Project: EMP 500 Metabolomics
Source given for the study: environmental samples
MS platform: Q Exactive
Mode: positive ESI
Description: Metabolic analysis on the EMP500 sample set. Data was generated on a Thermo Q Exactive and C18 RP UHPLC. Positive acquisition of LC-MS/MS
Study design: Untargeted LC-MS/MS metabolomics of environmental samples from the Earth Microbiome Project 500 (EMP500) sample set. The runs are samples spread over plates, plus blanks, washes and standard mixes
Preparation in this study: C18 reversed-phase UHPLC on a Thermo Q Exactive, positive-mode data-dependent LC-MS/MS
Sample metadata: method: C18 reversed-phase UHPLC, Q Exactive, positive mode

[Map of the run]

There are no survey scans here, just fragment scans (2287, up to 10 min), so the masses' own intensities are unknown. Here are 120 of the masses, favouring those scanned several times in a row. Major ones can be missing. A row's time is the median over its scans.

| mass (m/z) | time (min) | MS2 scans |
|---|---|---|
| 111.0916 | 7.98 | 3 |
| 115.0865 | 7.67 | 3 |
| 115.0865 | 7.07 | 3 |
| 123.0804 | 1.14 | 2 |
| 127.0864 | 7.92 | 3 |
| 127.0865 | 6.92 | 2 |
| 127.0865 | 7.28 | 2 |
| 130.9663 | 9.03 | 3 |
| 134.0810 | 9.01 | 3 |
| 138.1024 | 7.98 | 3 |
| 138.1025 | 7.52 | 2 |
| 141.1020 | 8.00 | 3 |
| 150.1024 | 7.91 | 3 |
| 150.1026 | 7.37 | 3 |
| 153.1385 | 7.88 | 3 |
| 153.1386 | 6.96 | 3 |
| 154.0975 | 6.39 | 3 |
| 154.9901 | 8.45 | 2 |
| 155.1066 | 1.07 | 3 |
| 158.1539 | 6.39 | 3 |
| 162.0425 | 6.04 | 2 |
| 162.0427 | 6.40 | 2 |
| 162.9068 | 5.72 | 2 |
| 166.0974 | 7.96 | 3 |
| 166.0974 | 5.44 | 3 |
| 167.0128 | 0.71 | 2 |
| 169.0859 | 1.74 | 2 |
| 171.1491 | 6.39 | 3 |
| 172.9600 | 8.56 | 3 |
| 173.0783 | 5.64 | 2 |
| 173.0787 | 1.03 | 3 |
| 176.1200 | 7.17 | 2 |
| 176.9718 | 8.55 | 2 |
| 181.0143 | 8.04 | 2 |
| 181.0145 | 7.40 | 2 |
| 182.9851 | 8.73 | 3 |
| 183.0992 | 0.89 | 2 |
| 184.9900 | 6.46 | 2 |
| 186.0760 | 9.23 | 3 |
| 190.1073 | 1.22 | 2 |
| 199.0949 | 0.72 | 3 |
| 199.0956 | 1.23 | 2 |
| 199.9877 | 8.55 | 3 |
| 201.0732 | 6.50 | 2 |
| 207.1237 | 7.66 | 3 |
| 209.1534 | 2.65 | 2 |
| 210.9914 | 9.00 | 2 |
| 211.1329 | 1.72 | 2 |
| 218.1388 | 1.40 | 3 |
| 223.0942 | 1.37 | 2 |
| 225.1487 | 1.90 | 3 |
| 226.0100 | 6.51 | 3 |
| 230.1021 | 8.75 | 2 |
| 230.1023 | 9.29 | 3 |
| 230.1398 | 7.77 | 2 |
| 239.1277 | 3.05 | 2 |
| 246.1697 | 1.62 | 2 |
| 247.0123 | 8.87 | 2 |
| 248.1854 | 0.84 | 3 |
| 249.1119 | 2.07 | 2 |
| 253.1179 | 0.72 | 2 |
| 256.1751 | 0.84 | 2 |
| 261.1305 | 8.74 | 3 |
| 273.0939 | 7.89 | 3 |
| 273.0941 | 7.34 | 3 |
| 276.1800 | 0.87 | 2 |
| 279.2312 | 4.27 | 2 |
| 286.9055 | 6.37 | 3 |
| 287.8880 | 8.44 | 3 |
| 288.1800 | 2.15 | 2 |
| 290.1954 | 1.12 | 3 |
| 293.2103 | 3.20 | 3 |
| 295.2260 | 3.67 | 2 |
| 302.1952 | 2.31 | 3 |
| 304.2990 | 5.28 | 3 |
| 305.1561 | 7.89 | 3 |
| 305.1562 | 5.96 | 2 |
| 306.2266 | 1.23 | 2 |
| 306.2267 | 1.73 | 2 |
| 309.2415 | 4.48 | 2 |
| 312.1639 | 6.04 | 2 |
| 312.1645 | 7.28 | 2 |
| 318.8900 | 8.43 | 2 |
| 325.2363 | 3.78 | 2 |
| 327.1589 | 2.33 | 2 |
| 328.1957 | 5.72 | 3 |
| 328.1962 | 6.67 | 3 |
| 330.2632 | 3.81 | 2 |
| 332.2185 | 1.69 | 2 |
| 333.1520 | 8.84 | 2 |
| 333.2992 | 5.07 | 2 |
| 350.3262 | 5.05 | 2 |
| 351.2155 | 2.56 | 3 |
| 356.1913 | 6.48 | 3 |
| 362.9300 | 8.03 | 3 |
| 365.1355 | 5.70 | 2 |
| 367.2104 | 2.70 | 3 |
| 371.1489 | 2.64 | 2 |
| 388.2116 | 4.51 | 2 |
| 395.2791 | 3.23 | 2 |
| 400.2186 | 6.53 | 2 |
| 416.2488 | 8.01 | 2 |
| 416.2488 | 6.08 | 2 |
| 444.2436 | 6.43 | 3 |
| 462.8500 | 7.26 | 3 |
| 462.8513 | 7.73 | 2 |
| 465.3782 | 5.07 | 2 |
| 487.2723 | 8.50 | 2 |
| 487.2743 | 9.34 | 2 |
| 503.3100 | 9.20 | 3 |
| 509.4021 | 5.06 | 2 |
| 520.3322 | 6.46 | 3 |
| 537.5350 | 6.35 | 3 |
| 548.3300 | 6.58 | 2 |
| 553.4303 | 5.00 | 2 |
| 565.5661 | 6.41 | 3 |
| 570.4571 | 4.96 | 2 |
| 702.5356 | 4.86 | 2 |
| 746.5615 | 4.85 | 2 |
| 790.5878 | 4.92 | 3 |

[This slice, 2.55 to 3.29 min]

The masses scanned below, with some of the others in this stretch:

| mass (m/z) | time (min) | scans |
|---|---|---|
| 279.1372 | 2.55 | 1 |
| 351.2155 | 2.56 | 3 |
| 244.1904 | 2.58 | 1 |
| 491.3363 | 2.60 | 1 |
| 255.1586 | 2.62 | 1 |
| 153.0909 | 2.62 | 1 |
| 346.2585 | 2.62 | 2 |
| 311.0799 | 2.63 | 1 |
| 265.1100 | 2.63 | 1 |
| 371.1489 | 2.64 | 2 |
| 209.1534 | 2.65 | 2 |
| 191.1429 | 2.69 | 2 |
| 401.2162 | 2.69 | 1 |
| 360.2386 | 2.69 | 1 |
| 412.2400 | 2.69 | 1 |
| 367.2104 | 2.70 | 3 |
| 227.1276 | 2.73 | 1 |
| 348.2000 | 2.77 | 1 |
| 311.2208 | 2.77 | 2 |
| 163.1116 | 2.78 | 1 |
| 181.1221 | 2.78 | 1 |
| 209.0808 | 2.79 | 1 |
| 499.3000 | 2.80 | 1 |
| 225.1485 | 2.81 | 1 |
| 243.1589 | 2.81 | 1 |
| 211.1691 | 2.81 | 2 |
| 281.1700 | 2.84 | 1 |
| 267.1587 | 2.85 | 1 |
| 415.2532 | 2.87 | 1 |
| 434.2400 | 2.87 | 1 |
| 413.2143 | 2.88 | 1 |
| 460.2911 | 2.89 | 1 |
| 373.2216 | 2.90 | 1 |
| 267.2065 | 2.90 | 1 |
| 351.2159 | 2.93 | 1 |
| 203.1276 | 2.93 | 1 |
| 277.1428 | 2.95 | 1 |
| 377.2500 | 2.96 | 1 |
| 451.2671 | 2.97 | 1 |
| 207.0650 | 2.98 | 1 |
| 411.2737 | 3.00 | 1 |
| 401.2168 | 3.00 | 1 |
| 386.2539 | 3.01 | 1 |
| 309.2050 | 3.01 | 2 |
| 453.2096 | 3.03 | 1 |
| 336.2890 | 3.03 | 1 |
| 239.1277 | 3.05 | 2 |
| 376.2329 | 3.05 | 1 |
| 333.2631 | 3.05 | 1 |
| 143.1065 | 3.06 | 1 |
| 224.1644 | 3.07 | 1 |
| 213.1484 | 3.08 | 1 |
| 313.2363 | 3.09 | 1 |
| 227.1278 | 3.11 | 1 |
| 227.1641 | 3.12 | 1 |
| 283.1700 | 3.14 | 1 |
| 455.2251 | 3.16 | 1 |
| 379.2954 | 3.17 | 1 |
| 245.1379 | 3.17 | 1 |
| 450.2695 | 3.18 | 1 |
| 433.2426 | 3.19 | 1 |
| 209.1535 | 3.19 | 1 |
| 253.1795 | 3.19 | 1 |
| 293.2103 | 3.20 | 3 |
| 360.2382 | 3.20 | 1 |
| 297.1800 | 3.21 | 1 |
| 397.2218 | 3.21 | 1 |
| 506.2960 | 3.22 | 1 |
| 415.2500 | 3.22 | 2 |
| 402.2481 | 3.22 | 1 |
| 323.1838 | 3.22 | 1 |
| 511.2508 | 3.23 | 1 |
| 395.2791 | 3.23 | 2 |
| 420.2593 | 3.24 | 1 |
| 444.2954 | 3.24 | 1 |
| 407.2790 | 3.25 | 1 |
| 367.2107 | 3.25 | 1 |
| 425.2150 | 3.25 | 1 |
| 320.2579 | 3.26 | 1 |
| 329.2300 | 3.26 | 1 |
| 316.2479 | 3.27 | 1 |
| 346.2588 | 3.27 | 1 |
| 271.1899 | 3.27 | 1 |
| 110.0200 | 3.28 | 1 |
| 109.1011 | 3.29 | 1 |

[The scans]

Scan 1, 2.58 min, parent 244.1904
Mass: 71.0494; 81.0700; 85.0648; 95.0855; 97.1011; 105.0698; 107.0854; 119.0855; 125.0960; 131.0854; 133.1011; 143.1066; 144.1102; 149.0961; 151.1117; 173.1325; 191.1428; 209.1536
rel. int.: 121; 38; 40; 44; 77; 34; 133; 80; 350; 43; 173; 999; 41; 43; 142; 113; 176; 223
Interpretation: Losses from the precursor: H2O + NH3 to 209.1536. C13H26NO3+; most likely C13H22O3 as [M+NH4]+. No structure assigned.

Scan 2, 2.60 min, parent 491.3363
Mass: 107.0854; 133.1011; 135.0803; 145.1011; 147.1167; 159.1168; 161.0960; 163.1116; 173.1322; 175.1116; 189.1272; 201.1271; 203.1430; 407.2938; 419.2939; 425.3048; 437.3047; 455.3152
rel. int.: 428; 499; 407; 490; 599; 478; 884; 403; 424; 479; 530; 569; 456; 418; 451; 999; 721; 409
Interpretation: Losses from the precursor: 2 H2O to 455.3152, 3 H2O to 437.3047. Assigned product ions: 425.3048 C28H41O3+, 161.0960 C11H13O+. C29H47O6+; most likely C29H46O6 as [M+H]+. No structure assigned.

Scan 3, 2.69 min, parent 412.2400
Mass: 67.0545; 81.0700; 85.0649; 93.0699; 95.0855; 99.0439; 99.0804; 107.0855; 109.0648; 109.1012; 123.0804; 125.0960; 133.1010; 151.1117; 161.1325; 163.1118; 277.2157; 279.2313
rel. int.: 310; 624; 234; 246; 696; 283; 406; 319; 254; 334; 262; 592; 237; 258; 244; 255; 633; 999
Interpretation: Fragments with one fitting formula: 109.1012 C8H13+, 107.0855 C8H11+, 95.0855 C7H11+, 81.0700 C6H9+, 67.0545 C5H7+. No formula scored well. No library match.

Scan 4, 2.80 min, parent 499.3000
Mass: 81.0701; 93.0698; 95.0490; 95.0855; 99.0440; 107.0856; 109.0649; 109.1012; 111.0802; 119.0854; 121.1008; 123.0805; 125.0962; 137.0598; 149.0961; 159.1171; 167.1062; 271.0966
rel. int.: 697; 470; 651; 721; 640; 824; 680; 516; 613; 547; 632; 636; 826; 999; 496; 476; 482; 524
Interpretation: Tentative composition C25H43N2O8+. This ion alone may not settle the call.

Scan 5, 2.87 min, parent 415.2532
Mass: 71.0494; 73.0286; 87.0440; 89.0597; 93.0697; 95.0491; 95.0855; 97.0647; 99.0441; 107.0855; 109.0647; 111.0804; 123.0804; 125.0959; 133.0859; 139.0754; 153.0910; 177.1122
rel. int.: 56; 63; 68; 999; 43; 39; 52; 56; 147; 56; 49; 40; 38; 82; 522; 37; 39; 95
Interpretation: Likely Nonaethylene glycol, OCCOCCOCCOCCOCCOCCOCCOCCOCCO (C18H38O10, [M+H]+). Likely class: Organooxygen compounds. This scan alone may not settle the call.
Chance of each structure for C18H38O10 [M+H]+:
  89% Nonaethylene glycol, OCCOCCOCCOCCOCCOCCOCCOCCOCCO
  11% not listed

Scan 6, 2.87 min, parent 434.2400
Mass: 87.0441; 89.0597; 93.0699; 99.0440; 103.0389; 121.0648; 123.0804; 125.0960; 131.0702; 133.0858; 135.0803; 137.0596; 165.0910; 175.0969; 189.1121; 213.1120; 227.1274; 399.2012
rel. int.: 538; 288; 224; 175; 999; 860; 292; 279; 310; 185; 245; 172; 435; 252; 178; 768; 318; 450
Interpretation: C20H36NO9+; most likely C20H32O9 as [M+NH4]+. No structure assigned. This scan alone may not settle the call.

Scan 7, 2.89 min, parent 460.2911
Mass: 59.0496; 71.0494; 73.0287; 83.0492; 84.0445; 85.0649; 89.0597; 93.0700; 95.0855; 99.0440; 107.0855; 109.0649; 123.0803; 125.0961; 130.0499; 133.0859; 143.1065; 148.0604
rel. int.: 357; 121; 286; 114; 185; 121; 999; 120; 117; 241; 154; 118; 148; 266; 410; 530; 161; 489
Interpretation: Peaks explained: 133.0859 C6H13O3+, 89.0597 C4H9O2+. C23H42NO8+; most likely C23H41NO8 as [M+H]+. No structure assigned.

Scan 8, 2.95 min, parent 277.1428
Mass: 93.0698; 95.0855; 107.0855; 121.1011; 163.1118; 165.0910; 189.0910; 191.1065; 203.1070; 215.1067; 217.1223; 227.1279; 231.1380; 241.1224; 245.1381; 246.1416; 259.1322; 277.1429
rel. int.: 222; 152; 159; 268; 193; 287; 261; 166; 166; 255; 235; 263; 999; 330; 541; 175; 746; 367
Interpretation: Composition C16H21O4+; not identified further.
Chance of each structure:
  11% CC1=C(C)C(=O)C(CCC2(C)CCC(=O)O2)=C(C)C1=O as [M+H]+
  7% CC(=CCC1=C(C)C(=O)C(C)=C(C)C1=O)CCC(=O)O as [M+H]+
  6% Tocopheronic acid, CC1=C(C)C(=O)C(CCC(C)(O)CCC(=O)O)=C(C)C1=O as [M+H-H2O]+
  76% not listed

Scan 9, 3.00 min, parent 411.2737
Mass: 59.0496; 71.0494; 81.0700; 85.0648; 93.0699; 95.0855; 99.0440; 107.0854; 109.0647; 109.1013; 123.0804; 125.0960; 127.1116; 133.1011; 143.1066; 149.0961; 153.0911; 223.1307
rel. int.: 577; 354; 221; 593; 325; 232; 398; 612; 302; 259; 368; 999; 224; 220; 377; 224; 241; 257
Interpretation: Composition C23H39O6+; not identified further. This ion alone may not settle the call.

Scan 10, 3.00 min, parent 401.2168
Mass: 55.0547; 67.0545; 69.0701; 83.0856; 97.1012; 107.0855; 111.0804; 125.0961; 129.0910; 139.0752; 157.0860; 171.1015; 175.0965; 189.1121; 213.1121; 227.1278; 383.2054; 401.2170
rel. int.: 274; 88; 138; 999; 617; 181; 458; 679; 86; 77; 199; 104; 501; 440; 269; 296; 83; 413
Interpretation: Peaks explained: 125.0961 C8H13O+, 97.1012 C7H13+, 83.0856 C6H11+. Tentative composition C20H33O8+.

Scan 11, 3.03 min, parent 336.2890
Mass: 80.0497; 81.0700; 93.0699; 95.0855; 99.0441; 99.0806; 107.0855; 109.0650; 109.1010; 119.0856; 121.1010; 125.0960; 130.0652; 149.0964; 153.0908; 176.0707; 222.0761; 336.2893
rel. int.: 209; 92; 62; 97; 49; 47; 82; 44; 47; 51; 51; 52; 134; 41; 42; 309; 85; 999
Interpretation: Tentative composition C21H38NO2+.

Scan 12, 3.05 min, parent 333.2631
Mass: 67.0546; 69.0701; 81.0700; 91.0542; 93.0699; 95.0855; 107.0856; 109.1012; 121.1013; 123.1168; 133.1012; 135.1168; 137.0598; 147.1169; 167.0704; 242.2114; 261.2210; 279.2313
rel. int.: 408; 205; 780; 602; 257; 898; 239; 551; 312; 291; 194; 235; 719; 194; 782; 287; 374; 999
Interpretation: C18H37O5+; most likely C18H36O5 as [M+H]+. No structure assigned.

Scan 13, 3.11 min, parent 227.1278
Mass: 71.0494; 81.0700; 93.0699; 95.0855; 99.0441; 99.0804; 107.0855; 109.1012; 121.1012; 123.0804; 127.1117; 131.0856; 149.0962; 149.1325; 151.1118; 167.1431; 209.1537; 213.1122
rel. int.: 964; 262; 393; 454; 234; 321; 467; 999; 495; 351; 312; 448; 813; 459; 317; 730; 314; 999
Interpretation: Losses from the precursor: C5H8O4 to 95.0855, C6H10O4 to 81.0700. C12H19O4+; most likely C12H18O4 as [M+H]+. No structure assigned.

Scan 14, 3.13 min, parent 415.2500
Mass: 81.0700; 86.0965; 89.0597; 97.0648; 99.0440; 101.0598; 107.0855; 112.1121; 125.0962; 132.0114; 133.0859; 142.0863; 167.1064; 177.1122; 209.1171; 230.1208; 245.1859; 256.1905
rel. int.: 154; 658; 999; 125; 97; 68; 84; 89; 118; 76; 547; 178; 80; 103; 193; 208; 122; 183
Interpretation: Fragments with one fitting formula: 112.1121 C7H14N+, 107.0855 C8H11+, 89.0597 C4H9O2+, 86.0965 C5H12N+, 81.0700 C6H9+. Commonly read as 89.0597 (polyethylene glycol unit), 86.0965 (leucine or isoleucine immonium), though other structures fit. No formula scored well. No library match.

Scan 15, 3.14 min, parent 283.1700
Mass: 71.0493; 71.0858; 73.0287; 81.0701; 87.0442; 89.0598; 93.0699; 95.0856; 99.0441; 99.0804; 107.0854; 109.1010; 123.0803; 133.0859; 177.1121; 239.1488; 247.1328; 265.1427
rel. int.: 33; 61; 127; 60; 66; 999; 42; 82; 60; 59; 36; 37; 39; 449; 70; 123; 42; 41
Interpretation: Fragments with one fitting formula: 95.0856 C7H11+, 89.0598 C4H9O2+, 87.0442 C4H7O2+, 73.0287 C3H5O2+, 71.0858 C5H11+. Commonly read as 89.0598 (polyethylene glycol unit), though other structures fit. No formula scored well. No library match.

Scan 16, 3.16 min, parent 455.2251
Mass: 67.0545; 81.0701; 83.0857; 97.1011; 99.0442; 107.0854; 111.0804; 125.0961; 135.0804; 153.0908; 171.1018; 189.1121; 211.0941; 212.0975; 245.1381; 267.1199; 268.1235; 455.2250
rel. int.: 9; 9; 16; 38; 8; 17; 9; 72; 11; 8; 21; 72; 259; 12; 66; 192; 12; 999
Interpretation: Tentative composition C21H36NaO9+.

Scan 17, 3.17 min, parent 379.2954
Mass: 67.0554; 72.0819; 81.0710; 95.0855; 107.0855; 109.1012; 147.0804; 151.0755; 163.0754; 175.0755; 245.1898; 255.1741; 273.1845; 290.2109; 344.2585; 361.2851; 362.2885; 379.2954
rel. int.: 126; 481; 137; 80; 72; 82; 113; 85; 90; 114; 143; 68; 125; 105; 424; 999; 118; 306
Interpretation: Losses from the precursor: H2O to 361.2851, H2O + NH3 to 344.2585. Peaks explained: 361.2851 C22H37N2O2+, 344.2585 C22H34NO2+, 290.2109 C18H28NO2+, 245.1898 C17H25O+, 175.0755 C11H11O2+, 147.0804 C10H11O+. C22H39N2O3+; most likely C22H38N2O3 as [M+H]+. No structure assigned.

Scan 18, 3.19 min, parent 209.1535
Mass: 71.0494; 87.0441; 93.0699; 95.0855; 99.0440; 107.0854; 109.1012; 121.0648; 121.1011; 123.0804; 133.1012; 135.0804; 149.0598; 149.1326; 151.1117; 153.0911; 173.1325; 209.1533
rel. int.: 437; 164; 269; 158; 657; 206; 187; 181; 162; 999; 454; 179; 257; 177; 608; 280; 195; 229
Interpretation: Losses from the precursor: 2 H2O to 173.1325, C4H8 to 153.0911, C2H4O2 to 149.1326. C13H21O2+; most likely C13H20O2 as [M+H]+. No structure assigned.
Chance of each structure for C13H20O2 [M+H]+:
  6% CC(=O)C=CC12OC1(C)CCCC2(C)C
  6% 3,5,5-trimethyl-4-(3-oxobutyl)cyclohex-2-en-1-one, CC(=O)CCC1C(C)=CC(=O)CC1(C)C
  88% not listed

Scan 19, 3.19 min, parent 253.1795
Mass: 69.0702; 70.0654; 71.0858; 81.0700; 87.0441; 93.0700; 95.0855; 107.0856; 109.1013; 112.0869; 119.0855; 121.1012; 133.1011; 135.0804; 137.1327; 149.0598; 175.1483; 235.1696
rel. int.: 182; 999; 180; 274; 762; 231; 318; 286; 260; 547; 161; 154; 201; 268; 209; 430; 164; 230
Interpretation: Losses from the precursor: H2O to 235.1696. Fragments with one fitting formula: 109.1013 C8H13+, 107.0856 C8H11+, 95.0855 C7H11+, 87.0441 C4H7O2+, 81.0700 C6H9+. No formula scored well. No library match.

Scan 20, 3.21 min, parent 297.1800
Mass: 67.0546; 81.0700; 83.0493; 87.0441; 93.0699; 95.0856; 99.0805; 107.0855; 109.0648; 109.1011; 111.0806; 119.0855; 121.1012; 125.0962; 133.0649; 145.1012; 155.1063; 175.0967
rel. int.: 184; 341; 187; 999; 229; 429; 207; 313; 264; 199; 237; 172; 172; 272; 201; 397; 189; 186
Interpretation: Fragments with one fitting formula: 145.1012 C11H13+, 107.0855 C8H11+, 95.0856 C7H11+, 87.0441 C4H7O2+, 81.0700 C6H9+. No formula scored well. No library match.

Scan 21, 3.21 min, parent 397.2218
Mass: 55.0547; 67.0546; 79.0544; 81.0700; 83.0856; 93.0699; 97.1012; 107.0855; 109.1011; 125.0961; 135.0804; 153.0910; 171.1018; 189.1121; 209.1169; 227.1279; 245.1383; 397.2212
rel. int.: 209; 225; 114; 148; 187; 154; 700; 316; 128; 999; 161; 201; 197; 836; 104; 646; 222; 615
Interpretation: C21H33O7+; most likely C21H32O7 as [M+H]+. No structure assigned. This ion alone may not settle the call.

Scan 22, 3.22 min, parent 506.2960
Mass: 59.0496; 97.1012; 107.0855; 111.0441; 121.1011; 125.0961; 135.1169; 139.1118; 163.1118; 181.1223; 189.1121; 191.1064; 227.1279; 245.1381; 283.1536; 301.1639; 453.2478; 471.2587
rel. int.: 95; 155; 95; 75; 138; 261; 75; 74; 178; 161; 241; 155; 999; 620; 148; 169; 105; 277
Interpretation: Losses from the precursor: H2O + NH3 to 471.2587. Tentative composition C24H44NO10+.

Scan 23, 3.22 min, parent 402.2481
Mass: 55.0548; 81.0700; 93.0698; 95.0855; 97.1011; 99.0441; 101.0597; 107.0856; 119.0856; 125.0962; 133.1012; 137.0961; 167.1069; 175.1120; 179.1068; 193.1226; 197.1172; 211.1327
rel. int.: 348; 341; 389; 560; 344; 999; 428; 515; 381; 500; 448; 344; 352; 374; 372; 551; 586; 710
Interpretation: C20H36NO7+; most likely C20H32O7 as [M+NH4]+. No structure assigned.

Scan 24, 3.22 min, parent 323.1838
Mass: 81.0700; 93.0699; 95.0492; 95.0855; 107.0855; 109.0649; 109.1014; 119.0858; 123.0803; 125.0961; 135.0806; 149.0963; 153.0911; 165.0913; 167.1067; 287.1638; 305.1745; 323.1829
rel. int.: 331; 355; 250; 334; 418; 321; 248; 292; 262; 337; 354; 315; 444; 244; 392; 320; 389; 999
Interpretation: Losses from the precursor: H2O to 305.1745, 2 H2O to 287.1638. Tentative composition C18H27O5+.

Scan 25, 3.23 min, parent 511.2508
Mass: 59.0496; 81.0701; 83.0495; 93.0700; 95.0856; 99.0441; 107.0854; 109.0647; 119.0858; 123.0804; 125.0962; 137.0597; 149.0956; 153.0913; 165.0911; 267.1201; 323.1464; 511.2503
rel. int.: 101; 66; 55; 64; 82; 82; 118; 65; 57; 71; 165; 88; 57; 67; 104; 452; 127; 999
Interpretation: Tentative composition C24H40NaO10+.

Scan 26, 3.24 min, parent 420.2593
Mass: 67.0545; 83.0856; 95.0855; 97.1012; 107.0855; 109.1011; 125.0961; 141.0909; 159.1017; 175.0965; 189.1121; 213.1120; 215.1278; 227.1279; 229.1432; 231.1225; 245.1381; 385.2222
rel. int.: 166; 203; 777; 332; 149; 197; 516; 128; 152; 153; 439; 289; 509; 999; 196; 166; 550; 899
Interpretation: Losses from the precursor: H2O + NH3 to 385.2222. Tentative composition C20H38NO8+.

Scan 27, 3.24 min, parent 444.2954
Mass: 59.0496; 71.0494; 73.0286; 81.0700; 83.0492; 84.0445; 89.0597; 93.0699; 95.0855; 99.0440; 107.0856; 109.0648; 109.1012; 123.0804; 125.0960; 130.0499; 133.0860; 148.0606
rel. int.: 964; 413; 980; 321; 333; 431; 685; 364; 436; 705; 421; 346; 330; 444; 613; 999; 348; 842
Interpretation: C23H42NO7+; most likely C23H41NO7 as [M+H]+. No structure assigned.

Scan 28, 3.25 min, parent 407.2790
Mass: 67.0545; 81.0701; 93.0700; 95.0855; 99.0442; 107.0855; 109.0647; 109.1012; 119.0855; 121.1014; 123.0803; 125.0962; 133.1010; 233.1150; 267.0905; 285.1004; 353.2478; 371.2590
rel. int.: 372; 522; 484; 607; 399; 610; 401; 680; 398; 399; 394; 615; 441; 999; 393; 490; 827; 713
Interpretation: Losses from the precursor: 2 H2O to 371.2590, 3 H2O to 353.2478. C24H39O5+; most likely C24H38O5 as [M+H]+. No structure assigned.
Chance of each structure for C24H38O5 [M+H]+:
  12% 3-alpha-7-beta-12-keto, CC(CCC(=O)O)C1CCC2C3C(O)CC4CC(O)CCC4(C)C3CC(=O)C12C
  3% 3alpha,9alpha-Dihydroxy-11-oxo-5beta-cholan-24-oic Acid, CC(CCC(=O)O)C1CCC2C3CCC4CC(O)CCC4(C)C3(O)C(=O)CC12C
  85% not listed

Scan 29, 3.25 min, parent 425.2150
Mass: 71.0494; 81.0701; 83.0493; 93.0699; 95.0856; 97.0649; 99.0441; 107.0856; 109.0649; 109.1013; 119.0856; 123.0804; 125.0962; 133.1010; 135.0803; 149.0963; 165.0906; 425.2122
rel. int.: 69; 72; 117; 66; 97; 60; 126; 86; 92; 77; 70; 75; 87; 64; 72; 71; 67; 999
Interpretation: Tentative composition C20H34NaO8+. This ion alone may not settle the call.

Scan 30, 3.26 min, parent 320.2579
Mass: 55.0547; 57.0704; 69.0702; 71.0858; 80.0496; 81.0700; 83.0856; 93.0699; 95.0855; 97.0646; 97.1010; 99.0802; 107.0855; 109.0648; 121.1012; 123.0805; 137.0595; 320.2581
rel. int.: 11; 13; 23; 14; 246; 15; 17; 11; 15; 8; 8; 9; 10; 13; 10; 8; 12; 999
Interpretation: Composition C20H34NO2+; not identified further.
Chance of each structure for C20H34NO2 [M]+:
  26% 15-pyridin-1-ium-1-ylpentadecanoic acid, O=C(O)CCCCCCCCCCCCCC[n+]1ccccc1
  74% not listed

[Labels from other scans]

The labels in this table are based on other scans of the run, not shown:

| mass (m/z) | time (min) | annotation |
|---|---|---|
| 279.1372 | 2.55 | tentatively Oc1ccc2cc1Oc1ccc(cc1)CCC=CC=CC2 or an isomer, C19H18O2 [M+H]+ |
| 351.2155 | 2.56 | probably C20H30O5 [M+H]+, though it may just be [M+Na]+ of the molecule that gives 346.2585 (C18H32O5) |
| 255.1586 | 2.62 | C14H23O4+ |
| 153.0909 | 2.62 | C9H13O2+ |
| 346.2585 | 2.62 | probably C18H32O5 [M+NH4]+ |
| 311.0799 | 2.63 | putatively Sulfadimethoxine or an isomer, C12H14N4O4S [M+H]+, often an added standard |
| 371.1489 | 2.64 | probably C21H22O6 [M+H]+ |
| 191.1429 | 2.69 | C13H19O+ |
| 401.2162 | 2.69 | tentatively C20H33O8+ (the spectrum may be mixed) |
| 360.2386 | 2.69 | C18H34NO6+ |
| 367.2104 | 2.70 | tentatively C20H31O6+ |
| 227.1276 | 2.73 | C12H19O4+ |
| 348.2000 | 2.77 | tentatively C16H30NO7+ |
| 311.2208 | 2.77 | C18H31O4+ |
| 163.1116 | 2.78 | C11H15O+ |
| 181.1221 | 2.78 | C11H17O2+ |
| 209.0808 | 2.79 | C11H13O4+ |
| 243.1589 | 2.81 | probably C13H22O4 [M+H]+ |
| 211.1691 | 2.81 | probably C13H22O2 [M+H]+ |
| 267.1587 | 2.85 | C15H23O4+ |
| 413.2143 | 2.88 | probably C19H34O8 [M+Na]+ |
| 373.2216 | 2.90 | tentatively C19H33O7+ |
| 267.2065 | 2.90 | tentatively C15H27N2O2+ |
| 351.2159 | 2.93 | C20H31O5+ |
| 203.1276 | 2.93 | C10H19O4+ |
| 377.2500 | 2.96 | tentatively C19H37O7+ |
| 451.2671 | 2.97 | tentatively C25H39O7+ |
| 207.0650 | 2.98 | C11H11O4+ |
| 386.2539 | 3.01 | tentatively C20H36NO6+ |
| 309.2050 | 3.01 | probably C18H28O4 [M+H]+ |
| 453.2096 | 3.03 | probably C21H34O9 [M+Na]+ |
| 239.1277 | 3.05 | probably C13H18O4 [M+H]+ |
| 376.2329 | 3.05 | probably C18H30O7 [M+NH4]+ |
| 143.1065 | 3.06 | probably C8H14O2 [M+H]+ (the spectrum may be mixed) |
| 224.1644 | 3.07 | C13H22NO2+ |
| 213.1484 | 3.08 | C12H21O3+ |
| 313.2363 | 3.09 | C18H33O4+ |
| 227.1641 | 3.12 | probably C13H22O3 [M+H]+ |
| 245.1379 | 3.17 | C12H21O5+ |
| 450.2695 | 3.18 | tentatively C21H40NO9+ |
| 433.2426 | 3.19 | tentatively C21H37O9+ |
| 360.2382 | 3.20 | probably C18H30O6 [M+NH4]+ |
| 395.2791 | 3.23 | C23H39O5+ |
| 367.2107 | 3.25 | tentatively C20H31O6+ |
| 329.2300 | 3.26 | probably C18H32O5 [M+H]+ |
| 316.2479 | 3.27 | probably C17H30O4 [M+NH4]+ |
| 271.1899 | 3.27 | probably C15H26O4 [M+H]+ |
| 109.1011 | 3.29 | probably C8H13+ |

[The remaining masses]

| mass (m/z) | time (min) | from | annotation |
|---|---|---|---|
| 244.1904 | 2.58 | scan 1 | probably C13H22O3 [M+NH4]+ |
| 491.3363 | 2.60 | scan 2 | probably C29H46O6 [M+H]+ |
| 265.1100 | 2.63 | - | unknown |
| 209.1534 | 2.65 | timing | probably [M+H-H2O]+ of the molecule that gives 244.1904 (C13H22O3) |
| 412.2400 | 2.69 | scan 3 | unknown |
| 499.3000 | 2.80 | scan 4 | tentatively C25H43N2O8+ |
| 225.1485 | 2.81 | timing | probably [M+H-H2O]+ of the molecule that gives 243.1589 (C13H22O4) |
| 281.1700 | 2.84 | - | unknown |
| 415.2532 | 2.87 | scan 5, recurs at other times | likely Nonaethylene glycol, C18H38O10 [M+H]+, usually a lab contaminant (perhaps background, or a peak's tail) |
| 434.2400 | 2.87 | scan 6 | probably C20H32O9 [M+NH4]+ |
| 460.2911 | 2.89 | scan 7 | probably C23H41NO8 [M+H]+ |
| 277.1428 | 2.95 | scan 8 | C16H21O4+ |
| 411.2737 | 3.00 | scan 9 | probably C23H39O6+ |
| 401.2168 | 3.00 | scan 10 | tentatively C20H33O8+ |
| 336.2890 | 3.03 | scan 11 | tentatively C21H38NO2+ |
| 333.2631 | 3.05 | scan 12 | probably C18H36O5 [M+H]+ |
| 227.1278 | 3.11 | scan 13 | probably C12H18O4 [M+H]+ |
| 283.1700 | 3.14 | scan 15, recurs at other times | unknown (perhaps background, or a peak's tail) |
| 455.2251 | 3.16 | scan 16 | tentatively C21H36NaO9+ |
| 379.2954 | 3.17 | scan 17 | probably C22H38N2O3 [M+H]+ |
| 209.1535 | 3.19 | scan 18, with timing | probably [M+H-H2O]+ of the molecule that gives 227.1641 (C13H22O3) |
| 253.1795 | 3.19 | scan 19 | unknown |
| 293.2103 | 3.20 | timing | probably [M+H-2H2O]+ of the molecule that gives 329.2300 (C18H32O5) |
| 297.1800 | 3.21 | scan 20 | unknown |
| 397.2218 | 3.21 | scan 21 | probably C21H32O7 [M+H]+ |
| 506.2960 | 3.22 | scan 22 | tentatively C24H44NO10+ |
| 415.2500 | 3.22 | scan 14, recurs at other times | unknown (perhaps background, or a peak's tail) |
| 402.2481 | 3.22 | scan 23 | probably C20H32O7 [M+NH4]+ |
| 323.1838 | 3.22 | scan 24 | tentatively C18H27O5+ |
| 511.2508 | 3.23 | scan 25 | tentatively C24H40NaO10+ |
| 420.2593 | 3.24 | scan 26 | tentatively C20H38NO8+ |
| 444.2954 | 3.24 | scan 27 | probably C23H41NO7 [M+H]+ |
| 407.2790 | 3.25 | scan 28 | probably C24H38O5 [M+H]+ |
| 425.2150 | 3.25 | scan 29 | tentatively C20H34NaO8+ |
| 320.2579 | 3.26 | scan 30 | C20H34NO2+ |
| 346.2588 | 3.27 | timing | probably [M+NH4]+ of the molecule that gives 329.2300 (C18H32O5) |
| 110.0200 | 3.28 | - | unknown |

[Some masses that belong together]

- At 2.58 min, 2 masses probably come from one molecule, C13H22O3: 244.1904 [M+NH4]+ and 209.1534 [M+H-H2O]+.
- At 2.81 min, 2 masses probably come from one molecule, C13H22O4: 243.1589 [M+H]+ and 225.1485 [M+H-H2O]+.
- At 3.12 min, 2 masses probably come from one molecule, C13H22O3: 227.1641 [M+H]+ and 209.1535 [M+H-H2O]+.
- At 3.26 min, 3 masses probably come from one molecule, C18H32O5: 329.2300 [M+H]+, 346.2588 [M+NH4]+ and 293.2103 [M+H-2H2O]+.